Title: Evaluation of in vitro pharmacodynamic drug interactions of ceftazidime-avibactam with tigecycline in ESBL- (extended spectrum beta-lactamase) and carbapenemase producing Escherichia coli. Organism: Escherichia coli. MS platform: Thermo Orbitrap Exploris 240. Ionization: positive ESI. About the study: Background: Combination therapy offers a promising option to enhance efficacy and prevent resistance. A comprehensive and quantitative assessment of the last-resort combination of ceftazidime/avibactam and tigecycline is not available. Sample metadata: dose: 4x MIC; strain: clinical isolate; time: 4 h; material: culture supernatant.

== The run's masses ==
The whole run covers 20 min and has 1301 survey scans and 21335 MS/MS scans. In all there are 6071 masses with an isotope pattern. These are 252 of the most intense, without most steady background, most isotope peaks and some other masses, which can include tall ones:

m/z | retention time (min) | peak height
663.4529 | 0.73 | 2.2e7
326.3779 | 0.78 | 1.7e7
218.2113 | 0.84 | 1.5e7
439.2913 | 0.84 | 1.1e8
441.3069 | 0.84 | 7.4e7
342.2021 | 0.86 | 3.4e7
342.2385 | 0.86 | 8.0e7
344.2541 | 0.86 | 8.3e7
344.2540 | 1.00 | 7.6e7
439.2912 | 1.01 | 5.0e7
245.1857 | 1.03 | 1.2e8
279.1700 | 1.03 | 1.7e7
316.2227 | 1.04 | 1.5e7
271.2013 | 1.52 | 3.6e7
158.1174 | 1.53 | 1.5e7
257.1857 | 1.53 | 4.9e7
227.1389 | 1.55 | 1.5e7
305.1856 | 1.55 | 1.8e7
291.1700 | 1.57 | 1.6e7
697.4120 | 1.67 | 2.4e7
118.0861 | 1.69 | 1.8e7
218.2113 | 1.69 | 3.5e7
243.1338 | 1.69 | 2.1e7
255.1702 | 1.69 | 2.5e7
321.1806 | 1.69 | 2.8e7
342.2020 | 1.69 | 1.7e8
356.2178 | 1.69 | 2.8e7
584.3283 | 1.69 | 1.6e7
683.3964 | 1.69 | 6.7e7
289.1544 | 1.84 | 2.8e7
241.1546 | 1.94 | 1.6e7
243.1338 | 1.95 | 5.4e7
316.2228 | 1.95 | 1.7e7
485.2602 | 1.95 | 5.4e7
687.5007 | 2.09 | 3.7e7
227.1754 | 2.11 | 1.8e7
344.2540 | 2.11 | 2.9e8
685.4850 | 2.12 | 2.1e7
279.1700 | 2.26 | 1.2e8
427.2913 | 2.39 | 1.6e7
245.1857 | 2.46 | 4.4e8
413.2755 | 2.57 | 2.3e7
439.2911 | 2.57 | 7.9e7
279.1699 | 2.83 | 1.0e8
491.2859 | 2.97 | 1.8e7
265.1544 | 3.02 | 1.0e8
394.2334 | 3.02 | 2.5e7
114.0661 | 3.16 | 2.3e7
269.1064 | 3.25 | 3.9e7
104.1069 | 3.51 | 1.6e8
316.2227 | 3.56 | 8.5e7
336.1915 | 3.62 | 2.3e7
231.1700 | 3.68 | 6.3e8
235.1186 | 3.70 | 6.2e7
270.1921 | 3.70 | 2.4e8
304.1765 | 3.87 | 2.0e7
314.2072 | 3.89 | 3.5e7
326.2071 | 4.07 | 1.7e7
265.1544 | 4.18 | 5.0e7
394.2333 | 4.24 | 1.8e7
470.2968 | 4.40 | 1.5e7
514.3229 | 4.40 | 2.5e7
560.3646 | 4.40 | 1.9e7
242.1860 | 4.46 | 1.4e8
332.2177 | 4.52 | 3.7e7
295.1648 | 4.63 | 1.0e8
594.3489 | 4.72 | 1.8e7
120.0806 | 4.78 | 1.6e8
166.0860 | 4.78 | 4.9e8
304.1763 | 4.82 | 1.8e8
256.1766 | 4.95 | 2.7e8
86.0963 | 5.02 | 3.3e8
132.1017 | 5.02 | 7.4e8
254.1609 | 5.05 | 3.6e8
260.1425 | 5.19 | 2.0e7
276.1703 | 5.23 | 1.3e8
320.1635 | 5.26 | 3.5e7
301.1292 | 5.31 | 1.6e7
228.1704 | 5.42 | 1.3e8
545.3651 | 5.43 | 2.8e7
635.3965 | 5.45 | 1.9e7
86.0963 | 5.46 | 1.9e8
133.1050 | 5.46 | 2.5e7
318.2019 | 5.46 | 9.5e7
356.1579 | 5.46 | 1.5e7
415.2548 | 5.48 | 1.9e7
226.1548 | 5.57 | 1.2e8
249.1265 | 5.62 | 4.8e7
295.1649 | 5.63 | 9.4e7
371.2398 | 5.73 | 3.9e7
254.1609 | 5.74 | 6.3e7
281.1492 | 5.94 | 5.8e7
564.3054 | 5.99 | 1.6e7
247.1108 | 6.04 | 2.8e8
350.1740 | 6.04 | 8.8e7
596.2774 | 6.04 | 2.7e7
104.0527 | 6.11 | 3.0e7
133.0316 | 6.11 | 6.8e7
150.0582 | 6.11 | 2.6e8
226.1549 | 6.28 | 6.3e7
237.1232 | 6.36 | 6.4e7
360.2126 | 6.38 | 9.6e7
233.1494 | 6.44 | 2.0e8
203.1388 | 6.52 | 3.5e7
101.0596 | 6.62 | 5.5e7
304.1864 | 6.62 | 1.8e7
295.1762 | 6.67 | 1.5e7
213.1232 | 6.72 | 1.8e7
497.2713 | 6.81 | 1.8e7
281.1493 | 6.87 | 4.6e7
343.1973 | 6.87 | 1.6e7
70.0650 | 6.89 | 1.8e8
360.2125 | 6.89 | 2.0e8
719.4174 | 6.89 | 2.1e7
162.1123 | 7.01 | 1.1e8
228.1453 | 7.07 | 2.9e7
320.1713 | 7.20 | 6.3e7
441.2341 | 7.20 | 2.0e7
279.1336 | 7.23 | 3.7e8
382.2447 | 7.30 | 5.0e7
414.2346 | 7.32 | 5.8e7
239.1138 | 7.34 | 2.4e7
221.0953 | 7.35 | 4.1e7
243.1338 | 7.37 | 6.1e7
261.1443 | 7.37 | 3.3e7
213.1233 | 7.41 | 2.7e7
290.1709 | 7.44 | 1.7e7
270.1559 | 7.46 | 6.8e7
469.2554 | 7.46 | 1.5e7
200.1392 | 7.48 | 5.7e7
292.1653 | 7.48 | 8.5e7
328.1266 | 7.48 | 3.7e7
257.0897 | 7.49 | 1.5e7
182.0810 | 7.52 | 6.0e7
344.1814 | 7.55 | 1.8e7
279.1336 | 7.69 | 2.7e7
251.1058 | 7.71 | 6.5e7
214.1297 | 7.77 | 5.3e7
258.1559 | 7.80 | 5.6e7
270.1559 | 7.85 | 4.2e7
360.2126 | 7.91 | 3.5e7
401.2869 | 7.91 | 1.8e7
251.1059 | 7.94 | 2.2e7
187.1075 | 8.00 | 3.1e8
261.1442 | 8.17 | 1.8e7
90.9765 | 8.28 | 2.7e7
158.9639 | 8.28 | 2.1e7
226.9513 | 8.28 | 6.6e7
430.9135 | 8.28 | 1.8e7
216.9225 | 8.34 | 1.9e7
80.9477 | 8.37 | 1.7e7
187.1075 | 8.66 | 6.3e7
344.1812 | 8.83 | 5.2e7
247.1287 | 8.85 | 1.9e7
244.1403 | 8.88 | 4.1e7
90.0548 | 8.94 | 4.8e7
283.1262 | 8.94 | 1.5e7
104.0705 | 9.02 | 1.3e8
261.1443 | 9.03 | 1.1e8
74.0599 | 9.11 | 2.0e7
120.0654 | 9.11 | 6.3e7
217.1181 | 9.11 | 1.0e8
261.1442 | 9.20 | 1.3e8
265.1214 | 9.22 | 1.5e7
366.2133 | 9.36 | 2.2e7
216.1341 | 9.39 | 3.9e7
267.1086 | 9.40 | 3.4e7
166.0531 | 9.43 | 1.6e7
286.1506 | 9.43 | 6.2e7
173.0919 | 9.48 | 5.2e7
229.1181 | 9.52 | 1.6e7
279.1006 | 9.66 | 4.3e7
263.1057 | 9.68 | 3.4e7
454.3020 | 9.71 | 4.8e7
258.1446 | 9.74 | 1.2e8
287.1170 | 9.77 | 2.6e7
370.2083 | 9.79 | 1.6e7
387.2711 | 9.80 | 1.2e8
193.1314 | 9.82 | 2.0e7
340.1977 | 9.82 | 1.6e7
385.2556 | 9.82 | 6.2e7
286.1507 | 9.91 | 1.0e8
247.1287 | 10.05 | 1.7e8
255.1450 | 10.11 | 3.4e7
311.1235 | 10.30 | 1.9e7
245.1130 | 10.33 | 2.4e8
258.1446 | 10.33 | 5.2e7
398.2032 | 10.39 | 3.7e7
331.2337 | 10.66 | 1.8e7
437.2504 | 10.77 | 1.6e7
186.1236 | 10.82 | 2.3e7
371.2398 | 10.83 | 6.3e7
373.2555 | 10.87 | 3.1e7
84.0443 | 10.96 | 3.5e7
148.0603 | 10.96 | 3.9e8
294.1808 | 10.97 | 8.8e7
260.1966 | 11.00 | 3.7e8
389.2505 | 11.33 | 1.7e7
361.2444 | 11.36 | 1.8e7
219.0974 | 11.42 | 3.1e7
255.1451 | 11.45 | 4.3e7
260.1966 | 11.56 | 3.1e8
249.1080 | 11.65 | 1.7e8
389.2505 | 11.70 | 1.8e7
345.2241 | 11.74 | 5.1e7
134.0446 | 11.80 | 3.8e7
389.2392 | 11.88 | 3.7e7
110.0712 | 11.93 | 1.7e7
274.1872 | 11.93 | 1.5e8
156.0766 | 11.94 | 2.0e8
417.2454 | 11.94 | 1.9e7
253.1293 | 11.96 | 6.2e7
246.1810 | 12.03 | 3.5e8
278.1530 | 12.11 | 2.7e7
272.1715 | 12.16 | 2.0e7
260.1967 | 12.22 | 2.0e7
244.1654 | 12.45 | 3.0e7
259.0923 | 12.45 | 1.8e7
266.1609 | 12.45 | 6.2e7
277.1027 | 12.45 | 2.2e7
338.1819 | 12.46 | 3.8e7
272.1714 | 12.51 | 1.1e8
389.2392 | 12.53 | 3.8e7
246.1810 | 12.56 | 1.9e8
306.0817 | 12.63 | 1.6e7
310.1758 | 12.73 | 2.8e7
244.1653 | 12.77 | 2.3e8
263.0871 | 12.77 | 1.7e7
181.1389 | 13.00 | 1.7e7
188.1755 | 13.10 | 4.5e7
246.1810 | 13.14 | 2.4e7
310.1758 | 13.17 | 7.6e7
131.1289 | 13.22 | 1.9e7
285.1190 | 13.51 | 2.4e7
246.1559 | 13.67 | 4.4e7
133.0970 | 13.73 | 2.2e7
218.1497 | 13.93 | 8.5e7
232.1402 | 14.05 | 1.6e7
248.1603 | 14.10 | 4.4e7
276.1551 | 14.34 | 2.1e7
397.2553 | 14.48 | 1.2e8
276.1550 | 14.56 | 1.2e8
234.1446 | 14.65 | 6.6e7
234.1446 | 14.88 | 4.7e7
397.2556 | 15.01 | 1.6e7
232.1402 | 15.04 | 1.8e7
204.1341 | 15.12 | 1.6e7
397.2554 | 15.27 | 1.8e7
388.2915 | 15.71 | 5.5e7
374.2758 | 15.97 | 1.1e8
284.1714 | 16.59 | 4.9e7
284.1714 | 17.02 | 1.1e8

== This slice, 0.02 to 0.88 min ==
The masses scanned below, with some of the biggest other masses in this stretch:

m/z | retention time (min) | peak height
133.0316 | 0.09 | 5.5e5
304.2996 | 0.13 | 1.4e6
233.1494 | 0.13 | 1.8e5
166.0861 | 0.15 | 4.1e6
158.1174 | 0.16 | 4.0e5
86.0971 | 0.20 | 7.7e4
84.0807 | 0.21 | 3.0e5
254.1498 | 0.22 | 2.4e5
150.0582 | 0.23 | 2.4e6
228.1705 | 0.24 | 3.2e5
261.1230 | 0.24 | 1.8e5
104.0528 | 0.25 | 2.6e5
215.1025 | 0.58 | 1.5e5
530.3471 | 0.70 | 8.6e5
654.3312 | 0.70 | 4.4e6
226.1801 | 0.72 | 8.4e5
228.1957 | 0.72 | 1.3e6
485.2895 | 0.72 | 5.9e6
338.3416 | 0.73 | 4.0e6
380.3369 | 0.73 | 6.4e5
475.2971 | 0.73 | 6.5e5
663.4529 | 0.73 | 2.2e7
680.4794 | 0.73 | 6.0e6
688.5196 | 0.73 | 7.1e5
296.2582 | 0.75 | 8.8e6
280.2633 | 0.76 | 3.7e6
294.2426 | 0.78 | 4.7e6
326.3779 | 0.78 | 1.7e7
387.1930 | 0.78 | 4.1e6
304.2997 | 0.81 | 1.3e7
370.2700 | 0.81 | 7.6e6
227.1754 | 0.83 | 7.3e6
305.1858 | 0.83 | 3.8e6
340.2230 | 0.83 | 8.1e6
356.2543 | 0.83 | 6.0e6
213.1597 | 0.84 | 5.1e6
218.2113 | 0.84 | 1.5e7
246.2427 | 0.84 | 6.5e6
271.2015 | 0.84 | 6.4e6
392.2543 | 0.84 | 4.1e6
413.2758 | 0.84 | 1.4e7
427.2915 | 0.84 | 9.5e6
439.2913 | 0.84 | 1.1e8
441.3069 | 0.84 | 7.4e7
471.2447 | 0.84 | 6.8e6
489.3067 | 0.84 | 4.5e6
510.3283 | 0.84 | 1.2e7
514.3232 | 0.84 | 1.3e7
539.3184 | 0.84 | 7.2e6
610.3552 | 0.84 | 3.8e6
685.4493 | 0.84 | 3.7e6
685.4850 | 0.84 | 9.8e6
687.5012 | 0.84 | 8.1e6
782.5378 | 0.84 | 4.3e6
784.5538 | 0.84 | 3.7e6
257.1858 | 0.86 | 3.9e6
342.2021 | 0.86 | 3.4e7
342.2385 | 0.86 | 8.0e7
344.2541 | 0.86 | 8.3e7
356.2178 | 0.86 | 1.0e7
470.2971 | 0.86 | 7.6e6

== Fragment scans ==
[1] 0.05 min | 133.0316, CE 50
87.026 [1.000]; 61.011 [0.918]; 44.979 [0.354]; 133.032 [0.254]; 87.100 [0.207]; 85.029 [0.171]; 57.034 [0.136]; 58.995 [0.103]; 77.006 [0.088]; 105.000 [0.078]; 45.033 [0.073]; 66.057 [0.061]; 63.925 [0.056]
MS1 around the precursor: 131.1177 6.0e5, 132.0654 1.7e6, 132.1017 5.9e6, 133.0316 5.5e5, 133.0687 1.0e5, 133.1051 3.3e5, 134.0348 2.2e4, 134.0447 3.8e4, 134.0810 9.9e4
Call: Peaks explained: 87.026 C4H7S+, 61.011 C2H5S+. Ion formula C5H9O2S+; adduct and structure open.

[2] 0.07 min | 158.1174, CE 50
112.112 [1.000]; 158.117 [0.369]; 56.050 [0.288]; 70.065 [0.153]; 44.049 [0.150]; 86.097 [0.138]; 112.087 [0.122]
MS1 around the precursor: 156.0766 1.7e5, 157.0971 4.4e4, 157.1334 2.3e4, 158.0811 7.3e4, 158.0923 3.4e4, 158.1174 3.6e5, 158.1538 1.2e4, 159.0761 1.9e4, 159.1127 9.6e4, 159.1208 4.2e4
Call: Likely formula C8H15NO2 ([M+H]+, ion C8H16NO2+). Likely class: Carboxylic acids and derivatives.
Structure candidates for C8H15NO2 [M+H]+, most likely first: 2-(ethenylamino)-4-methylpentanoic acid, C=CNC(CC(C)C)C(=O)O (15%) | 2-methyl-4-(2-methylpropyl)-1,3-oxazolidin-5-one, CC(C)CC1NC(C)OC1=O (9%) | 2-(pentylideneamino)propanoic acid, CCCCC=NC(C)C(=O)O (6%) | C=CNC(C(=O)O)C(C)CC (in silico) (5%) | other (65%)

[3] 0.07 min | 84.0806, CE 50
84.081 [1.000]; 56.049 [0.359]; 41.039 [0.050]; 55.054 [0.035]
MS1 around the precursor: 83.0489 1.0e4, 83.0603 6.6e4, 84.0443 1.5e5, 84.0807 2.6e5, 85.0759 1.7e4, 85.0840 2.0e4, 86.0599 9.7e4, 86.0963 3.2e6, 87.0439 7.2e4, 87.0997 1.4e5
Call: Ion formula C5H10N+; adduct and structure open.
Structure candidates, most likely first: Prolinol, OCC1CCCN1 as [M+H-H2O]+ (14%) | piperidin-3-ol, OC1CCCNC1 as [M+H-H2O]+ (10%) | Tetrahydropyridine, C1=CNCCC1 as [M+H]+ (5%) | other (71%)

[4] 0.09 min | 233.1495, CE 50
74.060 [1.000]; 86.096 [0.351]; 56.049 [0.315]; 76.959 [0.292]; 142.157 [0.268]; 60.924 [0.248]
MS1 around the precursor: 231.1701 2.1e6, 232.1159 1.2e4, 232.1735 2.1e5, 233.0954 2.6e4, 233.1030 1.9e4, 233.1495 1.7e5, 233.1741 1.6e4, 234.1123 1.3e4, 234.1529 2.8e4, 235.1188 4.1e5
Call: Likely formula C10H20N2O4 ([M+H]+, ion C10H21N2O4+). Likely class: Carboxylic acids and derivatives.
Structure candidates for C10H20N2O4 [M+H]+, most likely first: Threonylleucine, CC(C)CC(NC(=O)C(N)C(C)O)C(=O)O (11%) | Thr-Ile, CCC(C)C(NC(=O)C(N)C(C)O)C(=O)O (5%) | other (84%)

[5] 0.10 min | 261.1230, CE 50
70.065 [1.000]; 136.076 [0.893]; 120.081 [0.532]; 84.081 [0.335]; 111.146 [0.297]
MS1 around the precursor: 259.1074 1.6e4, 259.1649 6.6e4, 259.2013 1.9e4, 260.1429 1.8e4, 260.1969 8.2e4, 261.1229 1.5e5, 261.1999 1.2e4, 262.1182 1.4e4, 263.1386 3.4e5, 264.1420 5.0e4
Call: cyclo(tyrosyl-prolyl), O=C1NC(Cc2ccc(O)cc2)C(=O)N2CCCC12 or a close isomer (C14H16N2O3, [M+H]+). Likely class: Carboxylic acids and derivatives.
Structure candidates for C14H16N2O3 [M+H]+, most likely first: cyclo(tyrosyl-prolyl), O=C1NC(Cc2ccc(O)cc2)C(=O)N2CCCC12 (43%) | other (57%)

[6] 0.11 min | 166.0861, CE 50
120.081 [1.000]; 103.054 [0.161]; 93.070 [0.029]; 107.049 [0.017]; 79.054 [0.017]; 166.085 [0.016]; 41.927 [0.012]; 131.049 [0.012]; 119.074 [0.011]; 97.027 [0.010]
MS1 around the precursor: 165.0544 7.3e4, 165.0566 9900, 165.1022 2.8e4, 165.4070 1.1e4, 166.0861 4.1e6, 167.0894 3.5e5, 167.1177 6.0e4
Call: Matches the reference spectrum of Phenylalanine. Formula C9H11NO2, ion [M+H]+, structure NC(Cc1ccccc1)C(=O)O. Class: Carboxylic acids and derivatives.

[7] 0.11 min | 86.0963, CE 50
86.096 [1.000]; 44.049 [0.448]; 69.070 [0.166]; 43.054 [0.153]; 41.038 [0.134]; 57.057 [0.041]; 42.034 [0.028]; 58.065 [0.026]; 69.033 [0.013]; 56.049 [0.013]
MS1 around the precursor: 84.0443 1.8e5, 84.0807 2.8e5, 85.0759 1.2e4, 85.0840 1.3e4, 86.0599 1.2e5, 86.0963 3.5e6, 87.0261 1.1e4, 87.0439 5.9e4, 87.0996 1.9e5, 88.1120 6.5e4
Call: Ion formula C5H12N+; adduct and structure open. May be an in-source fragment.

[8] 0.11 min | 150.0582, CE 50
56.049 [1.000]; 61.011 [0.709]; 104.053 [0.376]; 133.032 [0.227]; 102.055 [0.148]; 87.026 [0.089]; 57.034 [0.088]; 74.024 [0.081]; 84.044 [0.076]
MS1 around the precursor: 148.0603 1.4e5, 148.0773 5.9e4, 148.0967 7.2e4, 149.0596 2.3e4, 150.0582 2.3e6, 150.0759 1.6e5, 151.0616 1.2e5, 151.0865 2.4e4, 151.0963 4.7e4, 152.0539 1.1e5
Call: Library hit: Methionine; C5H11NO2S; [M+H]+; CSCCC(N)C(=O)O. Compound class: Carboxylic acids and derivatives.

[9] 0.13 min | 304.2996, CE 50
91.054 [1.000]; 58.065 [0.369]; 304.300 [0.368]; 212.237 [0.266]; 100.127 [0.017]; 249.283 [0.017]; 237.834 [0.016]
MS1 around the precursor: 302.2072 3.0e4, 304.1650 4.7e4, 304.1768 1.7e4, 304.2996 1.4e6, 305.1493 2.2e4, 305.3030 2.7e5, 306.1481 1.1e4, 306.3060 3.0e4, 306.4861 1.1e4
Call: Ion formula C21H38N+; adduct and structure open. Likely class: Benzene and substituted derivatives.

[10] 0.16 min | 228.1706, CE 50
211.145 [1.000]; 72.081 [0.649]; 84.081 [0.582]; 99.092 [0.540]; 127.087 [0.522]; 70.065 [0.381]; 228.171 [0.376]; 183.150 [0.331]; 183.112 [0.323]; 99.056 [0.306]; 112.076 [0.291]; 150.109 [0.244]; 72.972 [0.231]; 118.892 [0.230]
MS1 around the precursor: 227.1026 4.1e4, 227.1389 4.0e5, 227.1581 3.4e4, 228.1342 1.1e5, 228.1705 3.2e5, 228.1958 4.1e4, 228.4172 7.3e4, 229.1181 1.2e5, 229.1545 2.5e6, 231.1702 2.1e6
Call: Ion formula C11H22N3O2+; adduct and structure open.

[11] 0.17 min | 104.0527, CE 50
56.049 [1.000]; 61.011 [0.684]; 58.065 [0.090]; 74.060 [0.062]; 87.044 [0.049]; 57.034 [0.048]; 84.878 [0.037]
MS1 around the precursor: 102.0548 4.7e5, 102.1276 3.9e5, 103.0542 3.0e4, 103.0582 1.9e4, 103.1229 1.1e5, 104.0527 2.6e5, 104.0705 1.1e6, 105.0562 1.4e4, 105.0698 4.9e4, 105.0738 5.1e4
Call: Ion formula C4H10NS+; adduct and structure open. May be an in-source fragment.

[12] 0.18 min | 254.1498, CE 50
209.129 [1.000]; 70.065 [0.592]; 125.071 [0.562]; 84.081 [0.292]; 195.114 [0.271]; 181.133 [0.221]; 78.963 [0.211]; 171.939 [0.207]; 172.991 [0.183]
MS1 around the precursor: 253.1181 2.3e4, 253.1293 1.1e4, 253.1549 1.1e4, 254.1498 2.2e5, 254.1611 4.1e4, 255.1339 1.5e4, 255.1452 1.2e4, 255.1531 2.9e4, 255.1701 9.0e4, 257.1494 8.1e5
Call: Ion formula C12H20N3O3+; adduct and structure open. Likely class: Carboxylic acids and derivatives.

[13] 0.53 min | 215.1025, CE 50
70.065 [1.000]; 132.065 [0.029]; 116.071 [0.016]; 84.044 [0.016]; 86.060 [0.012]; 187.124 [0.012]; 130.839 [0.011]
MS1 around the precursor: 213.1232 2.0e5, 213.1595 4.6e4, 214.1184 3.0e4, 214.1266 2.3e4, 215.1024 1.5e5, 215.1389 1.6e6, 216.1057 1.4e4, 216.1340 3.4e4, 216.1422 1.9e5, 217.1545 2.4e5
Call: Likely formula C9H14N2O4 ([M+H]+, ion C9H15N2O4+). Likely class: Carboxylic acids and derivatives.

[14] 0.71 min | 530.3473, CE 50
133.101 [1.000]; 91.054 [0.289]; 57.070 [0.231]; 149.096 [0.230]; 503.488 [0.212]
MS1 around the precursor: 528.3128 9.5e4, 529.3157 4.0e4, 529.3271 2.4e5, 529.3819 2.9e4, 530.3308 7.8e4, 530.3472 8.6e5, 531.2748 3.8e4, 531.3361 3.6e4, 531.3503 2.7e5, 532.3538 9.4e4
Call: Ion formula C31H48NO6+; adduct and structure open. Likely class: Benzene and substituted derivatives. A better scan would help confirm this.

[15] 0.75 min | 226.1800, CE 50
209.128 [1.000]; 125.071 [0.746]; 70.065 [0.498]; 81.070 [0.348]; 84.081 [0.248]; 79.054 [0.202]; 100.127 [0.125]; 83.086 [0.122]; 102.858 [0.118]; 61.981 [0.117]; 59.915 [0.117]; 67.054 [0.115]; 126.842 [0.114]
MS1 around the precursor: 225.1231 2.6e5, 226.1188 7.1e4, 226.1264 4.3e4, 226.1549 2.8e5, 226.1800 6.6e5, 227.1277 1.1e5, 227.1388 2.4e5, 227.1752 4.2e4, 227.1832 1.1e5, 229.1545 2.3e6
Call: Ion formula C13H24NO2+; adduct and structure open. A better scan would help confirm this. Some main peaks are unassigned, so the spectrum may be mixed.

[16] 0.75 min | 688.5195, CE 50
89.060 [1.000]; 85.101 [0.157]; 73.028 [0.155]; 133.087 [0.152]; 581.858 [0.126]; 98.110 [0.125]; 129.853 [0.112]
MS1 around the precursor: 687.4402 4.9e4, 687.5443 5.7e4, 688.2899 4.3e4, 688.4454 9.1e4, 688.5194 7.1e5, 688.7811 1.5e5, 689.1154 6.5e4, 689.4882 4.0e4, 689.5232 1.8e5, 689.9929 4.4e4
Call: Tentatively CCCCCCCCCCCCOCCOCCOCCOCCOCCOCCOCCOCCOCCOCCOCCO or a related isomer (C34H70O12, [M+NH4]+). Likely class: Organooxygen compounds.

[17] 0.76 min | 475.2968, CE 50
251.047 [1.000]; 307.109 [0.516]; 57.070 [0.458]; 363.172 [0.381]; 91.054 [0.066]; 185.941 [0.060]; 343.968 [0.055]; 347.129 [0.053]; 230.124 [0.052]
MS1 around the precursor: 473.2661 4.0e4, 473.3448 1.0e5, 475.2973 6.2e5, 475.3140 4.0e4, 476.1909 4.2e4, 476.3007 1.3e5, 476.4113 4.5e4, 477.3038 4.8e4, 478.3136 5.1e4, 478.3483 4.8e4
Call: [M+H]+ of C28H43O4P; best candidate, uncertain: bis(2,4-ditert-butylphenyl) hydrogen phosphate, CC(C)(C)c1ccc(OP(=O)(O)Oc2ccc(C(C)(C)C)cc2C(C)(C)C)c(C(C)(C)C)c1. Likely class: Organic phosphoric acids and derivatives.
Structure candidates for C28H43O4P [M+H]+, most likely first: bis(2,4-ditert-butylphenyl) hydrogen phosphate, CC(C)(C)c1ccc(OP(=O)(O)Oc2ccc(C(C)(C)C)cc2C(C)(C)C)c(C(C)(C)C)c1 (53%) | other (47%)

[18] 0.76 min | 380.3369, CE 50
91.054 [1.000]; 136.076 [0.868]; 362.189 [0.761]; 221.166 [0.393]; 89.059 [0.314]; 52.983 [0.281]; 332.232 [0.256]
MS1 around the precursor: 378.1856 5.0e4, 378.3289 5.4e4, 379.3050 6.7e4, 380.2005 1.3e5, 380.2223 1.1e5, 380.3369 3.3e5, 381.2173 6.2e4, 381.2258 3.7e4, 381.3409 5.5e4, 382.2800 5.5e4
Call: Tentative composition C20H46NO5+. A better scan would help confirm this.

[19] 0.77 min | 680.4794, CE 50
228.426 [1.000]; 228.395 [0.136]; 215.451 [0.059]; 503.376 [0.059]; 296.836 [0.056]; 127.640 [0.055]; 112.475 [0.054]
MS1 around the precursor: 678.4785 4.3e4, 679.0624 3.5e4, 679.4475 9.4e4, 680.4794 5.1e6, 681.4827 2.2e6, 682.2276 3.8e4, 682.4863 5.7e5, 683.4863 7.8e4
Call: Tentative composition C42H67NO4P+. A better scan would help confirm this. Some main peaks are unassigned, so the spectrum may be mixed.

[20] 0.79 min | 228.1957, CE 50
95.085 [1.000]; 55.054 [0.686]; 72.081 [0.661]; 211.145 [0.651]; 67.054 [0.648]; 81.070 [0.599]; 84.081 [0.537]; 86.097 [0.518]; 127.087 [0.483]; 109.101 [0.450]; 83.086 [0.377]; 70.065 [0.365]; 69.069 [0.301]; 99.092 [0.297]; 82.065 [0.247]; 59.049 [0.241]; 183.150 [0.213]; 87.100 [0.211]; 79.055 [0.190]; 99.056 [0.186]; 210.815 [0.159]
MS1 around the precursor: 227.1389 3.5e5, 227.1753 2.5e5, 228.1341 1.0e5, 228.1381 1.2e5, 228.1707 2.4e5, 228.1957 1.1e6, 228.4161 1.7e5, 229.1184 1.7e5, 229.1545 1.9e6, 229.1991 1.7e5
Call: Ion formula C13H26NO2+; adduct and structure open.

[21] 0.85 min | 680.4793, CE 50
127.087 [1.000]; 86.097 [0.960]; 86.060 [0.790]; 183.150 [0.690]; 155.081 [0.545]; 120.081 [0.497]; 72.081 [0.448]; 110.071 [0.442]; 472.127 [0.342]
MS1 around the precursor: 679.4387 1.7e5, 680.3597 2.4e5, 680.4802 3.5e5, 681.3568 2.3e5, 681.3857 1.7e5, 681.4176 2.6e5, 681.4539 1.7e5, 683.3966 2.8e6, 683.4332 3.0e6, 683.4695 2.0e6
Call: Tentative composition C42H67NO4P+. A better scan would help confirm this.

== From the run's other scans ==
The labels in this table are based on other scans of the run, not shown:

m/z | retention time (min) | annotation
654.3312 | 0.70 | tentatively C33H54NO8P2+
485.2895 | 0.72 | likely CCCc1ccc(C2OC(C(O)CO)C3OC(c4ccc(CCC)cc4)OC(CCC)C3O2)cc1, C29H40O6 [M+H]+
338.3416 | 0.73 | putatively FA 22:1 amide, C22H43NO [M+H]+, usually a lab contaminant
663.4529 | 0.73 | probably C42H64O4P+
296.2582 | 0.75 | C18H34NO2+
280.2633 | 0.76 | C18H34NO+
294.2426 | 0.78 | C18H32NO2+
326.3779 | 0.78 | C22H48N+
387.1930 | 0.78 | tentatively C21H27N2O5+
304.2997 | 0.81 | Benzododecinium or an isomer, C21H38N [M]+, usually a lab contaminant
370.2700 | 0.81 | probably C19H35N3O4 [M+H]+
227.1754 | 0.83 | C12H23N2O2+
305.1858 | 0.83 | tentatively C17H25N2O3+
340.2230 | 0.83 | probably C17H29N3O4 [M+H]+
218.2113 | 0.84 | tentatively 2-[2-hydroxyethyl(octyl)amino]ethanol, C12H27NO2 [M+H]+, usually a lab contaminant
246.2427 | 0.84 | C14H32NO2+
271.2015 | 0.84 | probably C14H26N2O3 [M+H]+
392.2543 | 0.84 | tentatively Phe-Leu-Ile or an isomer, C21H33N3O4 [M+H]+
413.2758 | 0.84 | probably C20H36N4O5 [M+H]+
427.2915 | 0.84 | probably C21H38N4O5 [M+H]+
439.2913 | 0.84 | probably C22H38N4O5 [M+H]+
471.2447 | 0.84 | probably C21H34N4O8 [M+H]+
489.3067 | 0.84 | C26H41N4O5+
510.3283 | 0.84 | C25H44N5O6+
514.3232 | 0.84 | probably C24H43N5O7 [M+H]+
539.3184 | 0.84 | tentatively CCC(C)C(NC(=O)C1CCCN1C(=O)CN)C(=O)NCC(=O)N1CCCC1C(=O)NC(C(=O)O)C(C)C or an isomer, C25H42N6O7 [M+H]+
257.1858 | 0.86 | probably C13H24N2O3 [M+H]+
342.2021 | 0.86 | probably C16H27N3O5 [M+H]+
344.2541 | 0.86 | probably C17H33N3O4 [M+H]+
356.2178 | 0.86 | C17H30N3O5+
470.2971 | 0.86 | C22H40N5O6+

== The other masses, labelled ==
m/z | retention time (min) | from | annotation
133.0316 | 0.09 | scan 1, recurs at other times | C5H9O2S+ (perhaps background, or a peak's tail)
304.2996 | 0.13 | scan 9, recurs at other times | C21H38N+ (perhaps background, or a peak's tail)
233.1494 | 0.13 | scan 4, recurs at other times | probably C10H20N2O4 [M+H]+ (perhaps background, or a peak's tail)
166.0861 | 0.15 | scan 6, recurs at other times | putatively Phenylalanine, C9H11NO2 [M+H]+ (perhaps background, or a peak's tail)
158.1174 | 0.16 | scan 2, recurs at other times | probably C8H15NO2 [M+H]+ (perhaps background, or a peak's tail)
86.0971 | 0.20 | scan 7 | C5H12N+
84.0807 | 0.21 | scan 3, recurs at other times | C5H10N+ (perhaps background, or a peak's tail)
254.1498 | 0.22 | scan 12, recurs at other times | C12H20N3O3+ (perhaps background, or a peak's tail)
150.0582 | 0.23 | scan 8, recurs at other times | putatively Methionine, C5H11NO2S [M+H]+ (perhaps background, or a peak's tail)
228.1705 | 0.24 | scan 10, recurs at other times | C11H22N3O2+ (perhaps background, or a peak's tail)
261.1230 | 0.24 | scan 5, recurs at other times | cyclo(tyrosyl-prolyl) or an isomer, C14H16N2O3 [M+H]+ (perhaps background, or a peak's tail)
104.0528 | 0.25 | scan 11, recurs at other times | C4H10NS+ (perhaps background, or a peak's tail)
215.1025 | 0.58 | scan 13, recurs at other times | probably C9H14N2O4 [M+H]+ (perhaps background, or a peak's tail)
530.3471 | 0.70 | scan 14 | probably C31H48NO6+
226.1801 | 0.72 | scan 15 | probably C13H24NO2+ (the spectrum may be mixed)
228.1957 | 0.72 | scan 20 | C13H26NO2+
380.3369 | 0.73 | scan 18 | tentatively C20H46NO5+
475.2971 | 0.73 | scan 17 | tentatively bis(2,4-ditert-butylphenyl) hydrogen phosphate, C28H43O4P [M+H]+, usually a lab contaminant
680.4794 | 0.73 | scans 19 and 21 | tentatively C42H67NO4P+ (the spectrum may be mixed)
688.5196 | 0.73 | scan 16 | tentatively CCCCCCCCCCCCOCCOCCOCCOCCOCCOCCOCCOCCOCCOCCOCCO or an isomer, C34H70O12 [M+NH4]+, usually a lab contaminant
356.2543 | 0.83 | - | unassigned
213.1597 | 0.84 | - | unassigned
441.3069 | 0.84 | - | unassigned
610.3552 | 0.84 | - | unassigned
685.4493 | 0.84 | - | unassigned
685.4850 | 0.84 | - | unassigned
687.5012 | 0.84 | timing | probably [2M+H]+ of the molecule that gives 344.2541 (C17H33N3O4)
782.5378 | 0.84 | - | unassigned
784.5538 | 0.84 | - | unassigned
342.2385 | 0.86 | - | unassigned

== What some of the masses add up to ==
- At 0.86 min, 2 masses probably come from one molecule, C17H33N3O4: 344.2541 [M+H]+ and 687.5012 [2M+H]+.